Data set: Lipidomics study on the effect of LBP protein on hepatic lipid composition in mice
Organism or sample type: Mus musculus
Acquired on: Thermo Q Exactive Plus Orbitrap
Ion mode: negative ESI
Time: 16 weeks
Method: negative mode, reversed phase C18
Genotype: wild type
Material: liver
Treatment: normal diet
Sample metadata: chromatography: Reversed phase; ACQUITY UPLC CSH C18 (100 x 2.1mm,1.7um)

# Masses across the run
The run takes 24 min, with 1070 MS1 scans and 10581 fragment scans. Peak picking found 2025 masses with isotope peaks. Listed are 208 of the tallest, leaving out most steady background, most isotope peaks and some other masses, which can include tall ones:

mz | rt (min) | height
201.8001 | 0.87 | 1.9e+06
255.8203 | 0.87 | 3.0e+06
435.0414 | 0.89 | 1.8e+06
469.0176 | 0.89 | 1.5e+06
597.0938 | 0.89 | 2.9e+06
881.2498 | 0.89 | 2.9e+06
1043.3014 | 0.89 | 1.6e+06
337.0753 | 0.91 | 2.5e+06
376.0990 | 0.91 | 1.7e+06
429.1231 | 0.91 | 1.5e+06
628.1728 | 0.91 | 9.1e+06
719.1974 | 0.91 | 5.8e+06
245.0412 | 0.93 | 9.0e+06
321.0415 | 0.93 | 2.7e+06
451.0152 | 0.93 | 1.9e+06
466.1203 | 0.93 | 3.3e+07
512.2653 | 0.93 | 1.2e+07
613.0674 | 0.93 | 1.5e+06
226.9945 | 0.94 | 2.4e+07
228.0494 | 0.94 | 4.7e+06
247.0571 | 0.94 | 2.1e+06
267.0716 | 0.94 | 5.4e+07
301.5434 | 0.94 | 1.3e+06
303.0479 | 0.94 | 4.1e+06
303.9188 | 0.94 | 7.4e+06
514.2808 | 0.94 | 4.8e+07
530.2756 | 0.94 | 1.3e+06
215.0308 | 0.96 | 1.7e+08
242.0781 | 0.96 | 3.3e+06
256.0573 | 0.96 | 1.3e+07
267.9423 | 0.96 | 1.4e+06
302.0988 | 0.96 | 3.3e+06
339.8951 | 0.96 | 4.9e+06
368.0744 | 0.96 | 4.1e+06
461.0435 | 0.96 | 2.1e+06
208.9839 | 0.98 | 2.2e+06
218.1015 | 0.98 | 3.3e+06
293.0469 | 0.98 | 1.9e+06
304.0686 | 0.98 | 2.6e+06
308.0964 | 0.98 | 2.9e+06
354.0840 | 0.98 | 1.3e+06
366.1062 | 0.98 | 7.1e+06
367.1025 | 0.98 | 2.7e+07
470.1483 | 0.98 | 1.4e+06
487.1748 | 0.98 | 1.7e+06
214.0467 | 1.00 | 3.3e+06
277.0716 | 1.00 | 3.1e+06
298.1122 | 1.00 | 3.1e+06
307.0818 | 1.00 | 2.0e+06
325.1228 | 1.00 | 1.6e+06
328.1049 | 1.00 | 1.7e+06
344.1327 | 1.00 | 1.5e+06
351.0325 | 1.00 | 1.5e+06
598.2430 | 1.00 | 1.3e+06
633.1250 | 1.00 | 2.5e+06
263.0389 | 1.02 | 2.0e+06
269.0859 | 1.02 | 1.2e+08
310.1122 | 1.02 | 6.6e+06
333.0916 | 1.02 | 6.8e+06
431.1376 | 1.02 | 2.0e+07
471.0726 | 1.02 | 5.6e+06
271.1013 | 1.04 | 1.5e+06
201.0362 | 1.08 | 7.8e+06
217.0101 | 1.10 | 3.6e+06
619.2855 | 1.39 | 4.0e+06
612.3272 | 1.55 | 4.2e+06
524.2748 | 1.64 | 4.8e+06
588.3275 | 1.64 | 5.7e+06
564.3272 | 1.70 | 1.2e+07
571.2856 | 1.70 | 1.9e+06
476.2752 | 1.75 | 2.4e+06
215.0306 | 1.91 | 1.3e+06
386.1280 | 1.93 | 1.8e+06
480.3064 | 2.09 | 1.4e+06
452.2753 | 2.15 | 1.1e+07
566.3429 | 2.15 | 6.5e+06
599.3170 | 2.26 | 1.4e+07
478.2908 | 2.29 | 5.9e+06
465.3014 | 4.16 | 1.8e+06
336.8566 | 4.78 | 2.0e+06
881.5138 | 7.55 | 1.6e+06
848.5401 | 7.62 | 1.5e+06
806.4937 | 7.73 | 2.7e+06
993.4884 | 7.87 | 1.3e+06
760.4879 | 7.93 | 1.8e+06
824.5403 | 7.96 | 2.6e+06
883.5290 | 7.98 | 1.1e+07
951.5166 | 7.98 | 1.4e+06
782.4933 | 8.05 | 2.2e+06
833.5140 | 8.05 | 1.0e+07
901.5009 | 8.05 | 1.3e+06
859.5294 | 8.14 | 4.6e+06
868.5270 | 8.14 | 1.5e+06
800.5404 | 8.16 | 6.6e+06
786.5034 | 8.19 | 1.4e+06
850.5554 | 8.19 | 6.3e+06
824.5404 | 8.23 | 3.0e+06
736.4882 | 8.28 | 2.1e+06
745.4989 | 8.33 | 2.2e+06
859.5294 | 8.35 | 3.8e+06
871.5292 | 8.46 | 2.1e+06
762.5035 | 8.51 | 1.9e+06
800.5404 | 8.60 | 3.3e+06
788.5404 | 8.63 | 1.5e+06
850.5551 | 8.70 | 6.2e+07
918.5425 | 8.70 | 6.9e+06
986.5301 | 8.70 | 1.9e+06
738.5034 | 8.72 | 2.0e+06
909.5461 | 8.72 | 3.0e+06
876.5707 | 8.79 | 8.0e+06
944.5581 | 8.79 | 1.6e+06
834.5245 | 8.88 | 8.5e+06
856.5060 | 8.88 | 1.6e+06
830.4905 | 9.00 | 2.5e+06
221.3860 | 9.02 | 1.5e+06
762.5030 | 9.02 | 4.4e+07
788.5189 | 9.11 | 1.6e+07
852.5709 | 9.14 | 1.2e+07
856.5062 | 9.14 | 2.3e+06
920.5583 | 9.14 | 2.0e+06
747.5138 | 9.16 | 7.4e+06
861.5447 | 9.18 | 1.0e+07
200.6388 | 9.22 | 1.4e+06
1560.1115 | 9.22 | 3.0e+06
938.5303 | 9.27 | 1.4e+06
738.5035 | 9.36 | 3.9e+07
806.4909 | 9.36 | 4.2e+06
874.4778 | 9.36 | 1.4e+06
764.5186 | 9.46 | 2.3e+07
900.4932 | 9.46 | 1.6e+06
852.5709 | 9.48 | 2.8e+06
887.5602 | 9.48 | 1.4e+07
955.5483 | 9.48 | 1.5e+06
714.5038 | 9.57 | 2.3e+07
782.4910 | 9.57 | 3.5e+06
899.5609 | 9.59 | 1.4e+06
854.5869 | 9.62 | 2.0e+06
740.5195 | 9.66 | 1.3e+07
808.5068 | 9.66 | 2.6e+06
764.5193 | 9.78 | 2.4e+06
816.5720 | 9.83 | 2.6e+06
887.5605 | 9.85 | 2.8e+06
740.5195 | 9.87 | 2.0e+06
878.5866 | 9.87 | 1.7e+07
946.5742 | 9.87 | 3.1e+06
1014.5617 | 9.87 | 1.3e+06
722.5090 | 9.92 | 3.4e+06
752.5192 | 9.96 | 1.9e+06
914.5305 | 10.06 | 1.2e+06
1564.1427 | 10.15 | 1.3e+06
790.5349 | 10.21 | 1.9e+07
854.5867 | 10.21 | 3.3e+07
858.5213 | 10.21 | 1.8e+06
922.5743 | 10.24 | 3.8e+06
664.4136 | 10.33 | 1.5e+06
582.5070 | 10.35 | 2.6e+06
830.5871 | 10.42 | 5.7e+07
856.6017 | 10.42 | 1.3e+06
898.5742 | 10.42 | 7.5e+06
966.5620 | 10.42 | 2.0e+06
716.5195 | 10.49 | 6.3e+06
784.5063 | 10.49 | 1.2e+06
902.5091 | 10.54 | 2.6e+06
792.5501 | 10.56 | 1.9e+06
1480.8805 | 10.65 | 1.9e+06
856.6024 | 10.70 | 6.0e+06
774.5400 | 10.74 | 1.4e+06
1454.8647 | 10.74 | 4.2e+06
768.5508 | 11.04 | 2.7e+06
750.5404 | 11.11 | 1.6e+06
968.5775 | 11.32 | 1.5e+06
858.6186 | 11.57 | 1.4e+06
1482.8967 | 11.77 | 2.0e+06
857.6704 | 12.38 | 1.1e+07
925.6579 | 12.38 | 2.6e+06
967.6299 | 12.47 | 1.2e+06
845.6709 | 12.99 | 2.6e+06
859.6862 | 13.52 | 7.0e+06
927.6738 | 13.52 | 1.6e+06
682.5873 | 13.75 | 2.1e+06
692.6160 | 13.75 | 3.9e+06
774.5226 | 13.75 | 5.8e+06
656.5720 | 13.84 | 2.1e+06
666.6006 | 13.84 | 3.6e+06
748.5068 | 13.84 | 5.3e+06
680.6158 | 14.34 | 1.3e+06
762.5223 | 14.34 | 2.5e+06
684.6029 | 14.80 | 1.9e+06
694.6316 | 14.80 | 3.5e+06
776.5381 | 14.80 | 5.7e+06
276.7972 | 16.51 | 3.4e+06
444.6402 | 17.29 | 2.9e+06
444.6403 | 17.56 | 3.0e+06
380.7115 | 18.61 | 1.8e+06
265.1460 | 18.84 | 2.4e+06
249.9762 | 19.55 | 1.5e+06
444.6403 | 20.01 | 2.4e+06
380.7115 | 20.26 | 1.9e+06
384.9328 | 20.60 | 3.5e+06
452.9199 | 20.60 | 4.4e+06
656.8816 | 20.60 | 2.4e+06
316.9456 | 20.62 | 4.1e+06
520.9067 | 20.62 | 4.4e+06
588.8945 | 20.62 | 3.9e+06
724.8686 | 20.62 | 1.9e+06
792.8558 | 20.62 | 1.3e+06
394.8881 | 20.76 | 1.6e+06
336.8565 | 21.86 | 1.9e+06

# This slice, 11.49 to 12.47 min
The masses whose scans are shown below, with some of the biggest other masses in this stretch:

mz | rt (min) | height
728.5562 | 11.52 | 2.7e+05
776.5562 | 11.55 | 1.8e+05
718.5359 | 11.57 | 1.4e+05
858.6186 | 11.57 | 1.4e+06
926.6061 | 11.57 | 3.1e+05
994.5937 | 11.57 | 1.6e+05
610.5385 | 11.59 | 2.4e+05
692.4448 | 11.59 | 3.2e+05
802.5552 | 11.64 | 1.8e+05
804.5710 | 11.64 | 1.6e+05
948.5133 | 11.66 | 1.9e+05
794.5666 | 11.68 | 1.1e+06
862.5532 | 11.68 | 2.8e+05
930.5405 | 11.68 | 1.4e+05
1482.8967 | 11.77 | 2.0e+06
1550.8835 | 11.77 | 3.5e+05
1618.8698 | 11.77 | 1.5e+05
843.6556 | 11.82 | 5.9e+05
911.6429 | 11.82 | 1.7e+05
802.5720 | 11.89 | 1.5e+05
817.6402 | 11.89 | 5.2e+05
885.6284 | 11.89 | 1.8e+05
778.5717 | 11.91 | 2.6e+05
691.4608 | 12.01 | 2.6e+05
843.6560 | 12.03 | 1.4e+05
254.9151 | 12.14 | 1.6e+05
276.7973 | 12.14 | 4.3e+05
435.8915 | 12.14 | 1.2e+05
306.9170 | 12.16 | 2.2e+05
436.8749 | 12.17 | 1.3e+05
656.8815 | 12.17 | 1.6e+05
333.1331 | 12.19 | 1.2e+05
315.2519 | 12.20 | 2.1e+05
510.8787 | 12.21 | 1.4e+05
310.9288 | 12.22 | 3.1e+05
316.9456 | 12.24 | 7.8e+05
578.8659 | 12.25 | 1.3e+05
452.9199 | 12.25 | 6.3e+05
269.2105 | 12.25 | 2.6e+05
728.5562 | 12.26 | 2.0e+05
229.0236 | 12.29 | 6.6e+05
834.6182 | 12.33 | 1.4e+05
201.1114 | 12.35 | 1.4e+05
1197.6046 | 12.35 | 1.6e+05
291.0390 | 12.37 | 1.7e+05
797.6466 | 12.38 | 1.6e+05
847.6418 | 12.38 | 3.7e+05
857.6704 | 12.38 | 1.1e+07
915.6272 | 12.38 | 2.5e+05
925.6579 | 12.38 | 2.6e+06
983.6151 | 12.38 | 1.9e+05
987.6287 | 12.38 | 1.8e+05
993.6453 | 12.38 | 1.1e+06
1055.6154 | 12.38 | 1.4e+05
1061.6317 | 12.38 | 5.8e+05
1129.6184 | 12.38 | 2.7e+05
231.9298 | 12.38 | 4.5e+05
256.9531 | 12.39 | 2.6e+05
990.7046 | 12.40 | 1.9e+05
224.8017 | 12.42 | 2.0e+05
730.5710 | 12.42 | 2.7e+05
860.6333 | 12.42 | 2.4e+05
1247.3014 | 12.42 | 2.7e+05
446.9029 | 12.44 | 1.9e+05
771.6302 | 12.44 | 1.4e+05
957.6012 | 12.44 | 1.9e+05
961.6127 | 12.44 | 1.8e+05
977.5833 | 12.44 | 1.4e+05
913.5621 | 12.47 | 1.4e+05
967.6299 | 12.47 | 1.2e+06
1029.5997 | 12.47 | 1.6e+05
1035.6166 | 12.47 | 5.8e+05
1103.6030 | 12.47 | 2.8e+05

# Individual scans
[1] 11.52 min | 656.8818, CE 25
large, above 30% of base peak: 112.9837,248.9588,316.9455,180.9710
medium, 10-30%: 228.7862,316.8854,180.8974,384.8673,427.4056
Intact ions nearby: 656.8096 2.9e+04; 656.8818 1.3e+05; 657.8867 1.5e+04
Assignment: Likely inorganic or metal-containing ion. (p = 0.80)

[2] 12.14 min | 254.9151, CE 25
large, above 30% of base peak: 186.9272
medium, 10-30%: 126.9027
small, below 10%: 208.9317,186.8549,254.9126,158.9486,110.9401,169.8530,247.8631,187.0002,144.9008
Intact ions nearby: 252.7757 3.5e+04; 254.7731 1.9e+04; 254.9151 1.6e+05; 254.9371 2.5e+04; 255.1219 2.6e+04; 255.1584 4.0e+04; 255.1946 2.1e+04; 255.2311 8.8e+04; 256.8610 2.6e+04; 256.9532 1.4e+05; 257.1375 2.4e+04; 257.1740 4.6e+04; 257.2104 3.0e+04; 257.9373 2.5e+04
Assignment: Likely inorganic or metal-containing ion. (p = 0.80) The spectrum may be mixed.

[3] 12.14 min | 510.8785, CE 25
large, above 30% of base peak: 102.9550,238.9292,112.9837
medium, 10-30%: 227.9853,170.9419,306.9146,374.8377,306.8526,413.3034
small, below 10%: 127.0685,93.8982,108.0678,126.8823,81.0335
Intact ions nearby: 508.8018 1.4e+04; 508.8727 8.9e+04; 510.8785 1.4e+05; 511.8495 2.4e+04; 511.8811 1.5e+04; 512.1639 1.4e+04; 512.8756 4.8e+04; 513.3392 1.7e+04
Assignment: Likely inorganic or metal-containing ion. (p = 0.80)

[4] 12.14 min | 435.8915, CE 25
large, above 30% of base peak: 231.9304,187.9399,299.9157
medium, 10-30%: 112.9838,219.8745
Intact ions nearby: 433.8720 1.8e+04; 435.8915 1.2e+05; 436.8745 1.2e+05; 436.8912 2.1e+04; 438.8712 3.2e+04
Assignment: Likely inorganic or metal-containing ion. (p = 0.80)

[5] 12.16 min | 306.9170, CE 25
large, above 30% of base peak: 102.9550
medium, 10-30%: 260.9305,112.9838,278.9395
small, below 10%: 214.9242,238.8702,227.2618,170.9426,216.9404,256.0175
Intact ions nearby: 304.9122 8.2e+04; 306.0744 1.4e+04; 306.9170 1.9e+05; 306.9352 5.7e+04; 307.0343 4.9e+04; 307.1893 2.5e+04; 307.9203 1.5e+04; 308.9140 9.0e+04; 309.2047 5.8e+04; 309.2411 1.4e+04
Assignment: Likely inorganic or metal-containing ion. (p = 0.80)

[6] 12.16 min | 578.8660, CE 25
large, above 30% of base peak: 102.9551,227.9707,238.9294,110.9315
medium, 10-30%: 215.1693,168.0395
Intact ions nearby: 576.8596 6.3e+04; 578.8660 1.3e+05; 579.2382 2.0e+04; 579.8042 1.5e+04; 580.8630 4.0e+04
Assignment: Likely inorganic or metal-containing ion. (p = 0.65)

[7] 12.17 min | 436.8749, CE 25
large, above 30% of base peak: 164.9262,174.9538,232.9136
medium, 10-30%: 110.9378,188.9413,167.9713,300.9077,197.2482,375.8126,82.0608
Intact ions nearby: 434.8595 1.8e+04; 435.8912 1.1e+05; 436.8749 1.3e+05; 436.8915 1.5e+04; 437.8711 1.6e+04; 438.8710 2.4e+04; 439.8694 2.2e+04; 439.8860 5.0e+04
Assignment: Likely inorganic or metal-containing ion. (p = 0.80)

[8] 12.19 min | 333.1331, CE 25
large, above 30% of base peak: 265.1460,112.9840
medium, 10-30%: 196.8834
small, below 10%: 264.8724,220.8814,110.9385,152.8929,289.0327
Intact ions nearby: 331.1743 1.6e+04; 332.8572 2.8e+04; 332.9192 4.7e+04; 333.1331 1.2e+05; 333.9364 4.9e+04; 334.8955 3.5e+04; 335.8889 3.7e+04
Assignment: Tentative composition C13H26NaO6S-. Another ion of the same compound would help confirm this. (p = 0.63).
Assigned peaks: 265.1460: C12H25O4S- (CHNaO2 lost); 112.9840: C2H2NaO4-

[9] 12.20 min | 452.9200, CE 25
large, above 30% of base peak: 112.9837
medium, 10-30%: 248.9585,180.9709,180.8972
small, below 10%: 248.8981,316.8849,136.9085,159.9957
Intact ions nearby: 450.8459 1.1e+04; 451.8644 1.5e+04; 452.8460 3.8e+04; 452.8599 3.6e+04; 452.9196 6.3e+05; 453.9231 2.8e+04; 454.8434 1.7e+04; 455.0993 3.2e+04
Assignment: Likely inorganic or metal-containing ion. (p = 0.80)

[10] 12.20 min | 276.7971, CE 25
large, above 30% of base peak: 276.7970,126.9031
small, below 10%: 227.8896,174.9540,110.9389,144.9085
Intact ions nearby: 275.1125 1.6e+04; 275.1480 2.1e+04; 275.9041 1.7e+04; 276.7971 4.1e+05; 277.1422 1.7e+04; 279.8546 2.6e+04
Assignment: Likely inorganic or metal-containing ion. A better scan would help confirm this. (p = 0.78)

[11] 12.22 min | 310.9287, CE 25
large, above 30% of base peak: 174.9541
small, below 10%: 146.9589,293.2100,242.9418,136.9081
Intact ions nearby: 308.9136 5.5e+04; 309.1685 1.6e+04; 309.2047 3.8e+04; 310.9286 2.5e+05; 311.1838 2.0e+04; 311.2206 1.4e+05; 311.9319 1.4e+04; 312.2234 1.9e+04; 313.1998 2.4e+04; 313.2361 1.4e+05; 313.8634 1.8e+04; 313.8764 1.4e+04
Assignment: Likely inorganic or metal-containing ion. (p = 0.80)

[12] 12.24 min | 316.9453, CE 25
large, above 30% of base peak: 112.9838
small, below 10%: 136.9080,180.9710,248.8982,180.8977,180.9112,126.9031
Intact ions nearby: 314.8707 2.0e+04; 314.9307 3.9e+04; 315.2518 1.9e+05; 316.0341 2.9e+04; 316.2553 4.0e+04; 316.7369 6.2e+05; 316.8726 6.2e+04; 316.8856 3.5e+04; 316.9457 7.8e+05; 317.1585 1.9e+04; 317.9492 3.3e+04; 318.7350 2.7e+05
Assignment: Likely inorganic or metal-containing ion. (p = 0.80)

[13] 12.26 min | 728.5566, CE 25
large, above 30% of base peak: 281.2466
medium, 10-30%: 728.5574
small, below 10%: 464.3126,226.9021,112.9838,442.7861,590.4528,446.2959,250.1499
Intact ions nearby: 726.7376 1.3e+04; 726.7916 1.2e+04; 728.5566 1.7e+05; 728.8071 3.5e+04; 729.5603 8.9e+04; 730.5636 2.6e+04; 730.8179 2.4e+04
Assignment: C41H79NO7P-; most likely C41H80NO7P as [M-H]-. No structure assigned. (p = 0.98). Class: Glycerophospholipids.
Assigned peaks: 728.5574: precursor; 464.3126: C23H47NO6P-; 281.2466: C18H33O2-

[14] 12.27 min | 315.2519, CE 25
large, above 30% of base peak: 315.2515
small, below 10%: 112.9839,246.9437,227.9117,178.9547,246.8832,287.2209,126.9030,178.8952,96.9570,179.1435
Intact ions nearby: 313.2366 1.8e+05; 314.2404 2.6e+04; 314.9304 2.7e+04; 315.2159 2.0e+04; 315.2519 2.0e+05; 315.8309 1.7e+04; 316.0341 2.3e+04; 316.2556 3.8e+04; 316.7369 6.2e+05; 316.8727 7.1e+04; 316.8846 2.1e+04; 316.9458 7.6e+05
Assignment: Tentative composition C18H35O4-. A better scan would help confirm this.

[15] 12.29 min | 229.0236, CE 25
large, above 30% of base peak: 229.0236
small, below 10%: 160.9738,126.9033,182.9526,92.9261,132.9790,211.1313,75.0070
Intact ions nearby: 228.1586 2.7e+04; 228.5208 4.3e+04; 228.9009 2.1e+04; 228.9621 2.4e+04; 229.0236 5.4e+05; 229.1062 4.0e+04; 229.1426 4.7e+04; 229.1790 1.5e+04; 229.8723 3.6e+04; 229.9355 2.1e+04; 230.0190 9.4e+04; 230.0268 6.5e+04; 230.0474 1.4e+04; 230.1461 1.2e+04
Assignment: Likely inorganic or metal-containing ion. (p = 0.80)

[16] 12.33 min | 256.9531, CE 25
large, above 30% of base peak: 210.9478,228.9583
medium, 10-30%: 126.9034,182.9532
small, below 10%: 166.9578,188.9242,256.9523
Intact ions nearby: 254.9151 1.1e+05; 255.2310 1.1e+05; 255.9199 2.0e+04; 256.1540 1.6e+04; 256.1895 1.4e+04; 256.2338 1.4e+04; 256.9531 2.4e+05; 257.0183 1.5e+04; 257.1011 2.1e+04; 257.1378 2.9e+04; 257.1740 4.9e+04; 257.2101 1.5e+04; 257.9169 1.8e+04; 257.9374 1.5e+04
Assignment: Likely inorganic or metal-containing ion. (p = 0.80)

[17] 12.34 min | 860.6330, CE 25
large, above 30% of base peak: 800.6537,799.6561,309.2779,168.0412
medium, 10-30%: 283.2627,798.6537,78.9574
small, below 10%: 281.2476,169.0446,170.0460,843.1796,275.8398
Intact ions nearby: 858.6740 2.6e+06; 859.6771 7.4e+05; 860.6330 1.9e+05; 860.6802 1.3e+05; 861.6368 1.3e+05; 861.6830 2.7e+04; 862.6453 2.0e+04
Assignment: Tentative composition C47H91NO10P-.

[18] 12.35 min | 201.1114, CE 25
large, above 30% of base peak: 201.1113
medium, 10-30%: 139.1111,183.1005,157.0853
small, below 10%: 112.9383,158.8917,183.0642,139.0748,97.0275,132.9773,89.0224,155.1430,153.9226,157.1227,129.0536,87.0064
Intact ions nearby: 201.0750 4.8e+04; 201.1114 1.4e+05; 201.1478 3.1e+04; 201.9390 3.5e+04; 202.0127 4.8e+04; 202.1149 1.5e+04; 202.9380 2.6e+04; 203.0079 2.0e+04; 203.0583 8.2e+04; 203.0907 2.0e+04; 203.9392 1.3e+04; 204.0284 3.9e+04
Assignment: Tentative composition C10H17O4-. (p = 0.69).
Assigned peaks: 201.1113: precursor; 183.1005: C10H15O3- (H2O lost); 157.1227: C9H17O2- (CO2 lost); 157.0853: C8H13O3- (C2H4O lost); 139.1111: C9H15O- (CH2O3 lost); 139.0748: C8H11O2- (C2H6O2 lost)

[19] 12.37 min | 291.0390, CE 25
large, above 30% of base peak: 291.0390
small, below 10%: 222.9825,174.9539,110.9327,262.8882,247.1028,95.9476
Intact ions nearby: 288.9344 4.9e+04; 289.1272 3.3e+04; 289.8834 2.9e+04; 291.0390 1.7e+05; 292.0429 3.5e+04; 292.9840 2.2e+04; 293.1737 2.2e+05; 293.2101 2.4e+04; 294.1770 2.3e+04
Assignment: Likely inorganic or metal-containing ion. (p = 0.80)

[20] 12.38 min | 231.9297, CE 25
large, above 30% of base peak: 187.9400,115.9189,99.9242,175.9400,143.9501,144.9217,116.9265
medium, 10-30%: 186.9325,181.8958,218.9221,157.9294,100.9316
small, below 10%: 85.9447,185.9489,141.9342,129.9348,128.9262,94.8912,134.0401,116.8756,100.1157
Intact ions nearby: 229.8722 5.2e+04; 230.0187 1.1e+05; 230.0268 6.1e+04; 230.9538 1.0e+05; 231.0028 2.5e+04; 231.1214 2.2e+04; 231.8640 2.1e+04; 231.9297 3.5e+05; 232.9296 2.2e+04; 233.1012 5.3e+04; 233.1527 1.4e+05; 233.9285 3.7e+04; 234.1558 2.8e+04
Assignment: Likely inorganic or metal-containing ion. (p = 0.80)

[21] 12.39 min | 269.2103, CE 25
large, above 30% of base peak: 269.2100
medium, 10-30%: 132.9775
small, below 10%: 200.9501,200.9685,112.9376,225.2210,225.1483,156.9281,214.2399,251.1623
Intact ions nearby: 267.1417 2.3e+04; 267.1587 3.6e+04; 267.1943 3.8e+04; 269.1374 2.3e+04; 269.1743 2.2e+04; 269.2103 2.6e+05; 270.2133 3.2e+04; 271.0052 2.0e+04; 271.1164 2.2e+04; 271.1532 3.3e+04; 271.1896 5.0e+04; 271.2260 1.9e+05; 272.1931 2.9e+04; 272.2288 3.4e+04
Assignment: The ion is C16H29O3-. A better scan would help confirm this.

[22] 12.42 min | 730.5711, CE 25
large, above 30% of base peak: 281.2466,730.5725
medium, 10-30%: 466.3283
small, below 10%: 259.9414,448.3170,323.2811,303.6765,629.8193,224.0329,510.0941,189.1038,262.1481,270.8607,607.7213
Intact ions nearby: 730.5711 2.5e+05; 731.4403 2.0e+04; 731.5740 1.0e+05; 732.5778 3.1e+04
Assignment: C41H81NO7P-; most likely C41H82NO7P as [M-H]-. No structure assigned. (p = 0.98). Class: Glycerophospholipids.
Assigned peaks: 730.5725: precursor; 281.2466: C18H33O2-

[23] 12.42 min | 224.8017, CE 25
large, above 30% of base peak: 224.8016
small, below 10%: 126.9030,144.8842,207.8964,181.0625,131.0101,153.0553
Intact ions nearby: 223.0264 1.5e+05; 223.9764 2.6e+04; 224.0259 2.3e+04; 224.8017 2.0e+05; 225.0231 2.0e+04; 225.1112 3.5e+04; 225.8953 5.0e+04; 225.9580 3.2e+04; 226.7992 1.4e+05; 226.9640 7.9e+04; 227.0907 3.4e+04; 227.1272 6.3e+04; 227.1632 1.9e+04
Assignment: Likely inorganic or metal-containing ion. A better scan would help confirm this. (p = 0.78)

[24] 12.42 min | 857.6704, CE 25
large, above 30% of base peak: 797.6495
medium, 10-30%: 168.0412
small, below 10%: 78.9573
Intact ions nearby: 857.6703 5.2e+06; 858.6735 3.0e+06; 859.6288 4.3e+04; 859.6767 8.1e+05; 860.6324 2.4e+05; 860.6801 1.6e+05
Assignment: Lipid SM 42:2;O2 (C47H93N2O6P, [M+HCOO]-); chains and positions are not fixed. (p = 1.00).
Assigned peaks: 797.6495: C46H90N2O6P- (C2H4O2 lost); 168.0412: C4H11NO4P-

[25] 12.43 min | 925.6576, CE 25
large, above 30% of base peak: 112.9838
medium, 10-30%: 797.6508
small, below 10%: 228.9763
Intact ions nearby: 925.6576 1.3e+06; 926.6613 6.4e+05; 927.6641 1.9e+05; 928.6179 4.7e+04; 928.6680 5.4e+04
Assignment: Comes out with scan 24, and the two masses fit one molecule, C47H93N2O6P, as [M+HCOO]- there and [M+HCOO+HCOONa]- here. The ion is then C49H95N2NaO10P-.
Assigned peaks: 797.6508: C46H90N2O6P-; 112.9838: C2H2NaO4-

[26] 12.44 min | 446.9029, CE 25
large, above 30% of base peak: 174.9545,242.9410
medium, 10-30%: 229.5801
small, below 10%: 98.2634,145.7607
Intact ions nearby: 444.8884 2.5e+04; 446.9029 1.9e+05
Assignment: Likely inorganic or metal-containing ion. A better scan would help confirm this. (p = 0.78)

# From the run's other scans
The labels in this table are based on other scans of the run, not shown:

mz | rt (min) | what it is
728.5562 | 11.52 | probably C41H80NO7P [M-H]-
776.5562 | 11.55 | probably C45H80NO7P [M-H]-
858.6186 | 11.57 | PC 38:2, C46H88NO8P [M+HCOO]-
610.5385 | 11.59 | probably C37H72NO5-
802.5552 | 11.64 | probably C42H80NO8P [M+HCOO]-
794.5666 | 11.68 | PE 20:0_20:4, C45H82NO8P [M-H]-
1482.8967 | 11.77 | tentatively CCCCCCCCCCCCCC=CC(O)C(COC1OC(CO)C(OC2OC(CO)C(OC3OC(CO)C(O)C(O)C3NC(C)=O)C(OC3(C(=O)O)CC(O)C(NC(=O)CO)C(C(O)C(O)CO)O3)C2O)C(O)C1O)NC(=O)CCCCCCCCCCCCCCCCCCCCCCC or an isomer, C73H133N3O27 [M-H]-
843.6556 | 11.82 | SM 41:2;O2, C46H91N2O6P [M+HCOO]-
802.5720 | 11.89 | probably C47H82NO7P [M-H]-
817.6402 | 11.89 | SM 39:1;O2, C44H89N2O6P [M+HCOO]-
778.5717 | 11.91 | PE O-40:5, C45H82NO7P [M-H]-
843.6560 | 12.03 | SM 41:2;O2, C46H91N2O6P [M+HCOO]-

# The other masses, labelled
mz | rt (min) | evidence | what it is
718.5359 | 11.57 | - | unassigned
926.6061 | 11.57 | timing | probably [M+HCOO+HCOONa]- of the molecule that gives 858.6186 (PC 38:2)
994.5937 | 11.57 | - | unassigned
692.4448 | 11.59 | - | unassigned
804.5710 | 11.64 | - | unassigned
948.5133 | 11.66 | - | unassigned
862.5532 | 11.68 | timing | probably [M-H+HCOONa]- of the molecule that gives 794.5666 (PE 20:0_20:4)
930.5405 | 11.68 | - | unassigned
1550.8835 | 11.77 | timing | probably [M-H+HCOONa]- of the molecule that gives 1482.8967 (C73H133N3O27)
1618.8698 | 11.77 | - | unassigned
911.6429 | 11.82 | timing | probably [M+HCOO+HCOONa]- of the molecule that gives 843.6556 (SM 41:2;O2)
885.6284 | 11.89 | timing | probably [M+HCOO+HCOONa]- of the molecule that gives 817.6402 (SM 39:1;O2)
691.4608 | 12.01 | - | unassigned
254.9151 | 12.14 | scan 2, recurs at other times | probably an inorganic or metal-containing ion (perhaps background, or a peak's tail)
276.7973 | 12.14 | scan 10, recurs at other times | probably an inorganic or metal-containing ion (perhaps background, or a peak's tail)
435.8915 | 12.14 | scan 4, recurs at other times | probably an inorganic or metal-containing ion (perhaps background, or a peak's tail)
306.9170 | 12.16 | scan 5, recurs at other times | probably an inorganic or metal-containing ion (perhaps background, or a peak's tail)
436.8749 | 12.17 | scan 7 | probably an inorganic or metal-containing ion
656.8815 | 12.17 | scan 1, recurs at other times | probably an inorganic or metal-containing ion (perhaps background, or a peak's tail)
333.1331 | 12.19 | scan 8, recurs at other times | tentatively C13H26NaO6S- (perhaps background, or a peak's tail)
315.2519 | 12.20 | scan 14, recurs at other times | tentatively C18H35O4- (perhaps background, or a peak's tail)
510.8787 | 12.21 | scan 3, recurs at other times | probably an inorganic or metal-containing ion (perhaps background, or a peak's tail)
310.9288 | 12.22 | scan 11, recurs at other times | probably an inorganic or metal-containing ion (perhaps background, or a peak's tail)
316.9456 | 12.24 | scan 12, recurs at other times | probably an inorganic or metal-containing ion (perhaps background, or a peak's tail)
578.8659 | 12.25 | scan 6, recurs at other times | probably an inorganic or metal-containing ion (perhaps background, or a peak's tail)
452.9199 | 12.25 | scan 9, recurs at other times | probably an inorganic or metal-containing ion (perhaps background, or a peak's tail)
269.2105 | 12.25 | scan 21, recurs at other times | probably C16H29O3- (perhaps background, or a peak's tail)
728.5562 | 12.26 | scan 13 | probably C41H80NO7P [M-H]-
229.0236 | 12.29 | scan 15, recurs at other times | probably an inorganic or metal-containing ion (perhaps background, or a peak's tail)
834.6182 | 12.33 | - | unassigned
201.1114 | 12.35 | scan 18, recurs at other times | tentatively C10H17O4- (perhaps background, or a peak's tail)
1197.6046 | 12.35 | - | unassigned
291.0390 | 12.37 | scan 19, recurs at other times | probably an inorganic or metal-containing ion (perhaps background, or a peak's tail)
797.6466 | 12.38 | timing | probably an in-source fragment of the molecule that gives 857.6704 (SM 42:2;O2)
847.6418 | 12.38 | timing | probably [M+Cl]- of the molecule that gives 857.6704 (SM 42:2;O2)
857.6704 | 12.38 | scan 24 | SM 42:2;O2, C47H93N2O6P [M+HCOO]-
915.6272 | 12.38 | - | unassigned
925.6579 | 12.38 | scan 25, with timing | probably [M+HCOO+HCOONa]- of the molecule that gives 857.6704 (SM 42:2;O2)
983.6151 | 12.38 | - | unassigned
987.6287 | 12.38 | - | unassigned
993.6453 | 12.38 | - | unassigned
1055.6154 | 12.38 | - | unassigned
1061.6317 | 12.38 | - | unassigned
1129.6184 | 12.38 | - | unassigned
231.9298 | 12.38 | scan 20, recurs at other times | probably an inorganic or metal-containing ion (perhaps background, or a peak's tail)
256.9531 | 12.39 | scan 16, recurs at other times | probably an inorganic or metal-containing ion (perhaps background, or a peak's tail)
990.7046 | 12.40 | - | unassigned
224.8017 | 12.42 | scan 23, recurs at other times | probably an inorganic or metal-containing ion (perhaps background, or a peak's tail)
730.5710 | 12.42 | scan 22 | probably C41H82NO7P [M-H]-
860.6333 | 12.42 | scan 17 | tentatively C47H91NO10P-
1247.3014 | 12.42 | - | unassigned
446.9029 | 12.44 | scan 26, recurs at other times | probably an inorganic or metal-containing ion (perhaps background, or a peak's tail)
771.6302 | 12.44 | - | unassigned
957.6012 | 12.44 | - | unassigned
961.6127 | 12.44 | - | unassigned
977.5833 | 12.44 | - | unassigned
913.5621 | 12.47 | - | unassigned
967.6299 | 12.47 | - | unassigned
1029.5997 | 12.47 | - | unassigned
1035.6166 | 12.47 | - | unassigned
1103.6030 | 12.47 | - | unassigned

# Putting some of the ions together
- At 11.57 min, 2 masses probably come from one molecule, PC 38:2 (C46H88NO8P): 858.6186 [M+HCOO]- and 926.6061 [M+HCOO+HCOONa]-.
- At 11.68 min, 2 masses probably come from one molecule, PE 20:0_20:4 (C45H82NO8P): 794.5666 [M-H]- and 862.5532 [M-H+HCOONa]-.
- At 11.77 min, 2 masses probably come from one molecule, tentatively CCCCCCCCCCCCCC=CC(O)C(COC1OC(CO)C(OC2OC(CO)C(OC3OC(CO)C(O)C(O)C3NC(C)=O)C(OC3(C(=O)O)CC(O)C(NC(=O)CO)C(C(O)C(O)CO)O3)C2O)C(O)C1O)NC(=O)CCCCCCCCCCCCCCCCCCCCCCC or an isomer (C73H133N3O27): 1482.8967 [M-H]- and 1550.8835 [M-H+HCOONa]-.
- At 11.82 min, 2 masses probably come from one molecule, SM 41:2;O2 (C46H91N2O6P): 843.6556 [M+HCOO]- and 911.6429 [M+HCOO+HCOONa]-.
- At 11.89 min, 2 masses probably come from one molecule, SM 39:1;O2 (C44H89N2O6P): 817.6402 [M+HCOO]- and 885.6284 [M+HCOO+HCOONa]-.
- At 12.38 min, 4 masses probably come from one molecule, SM 42:2;O2 (C47H93N2O6P): 857.6704 [M+HCOO]-, 847.6418 [M+Cl]-, 925.6579 [M+HCOO+HCOONa]- and 797.6466 fragment.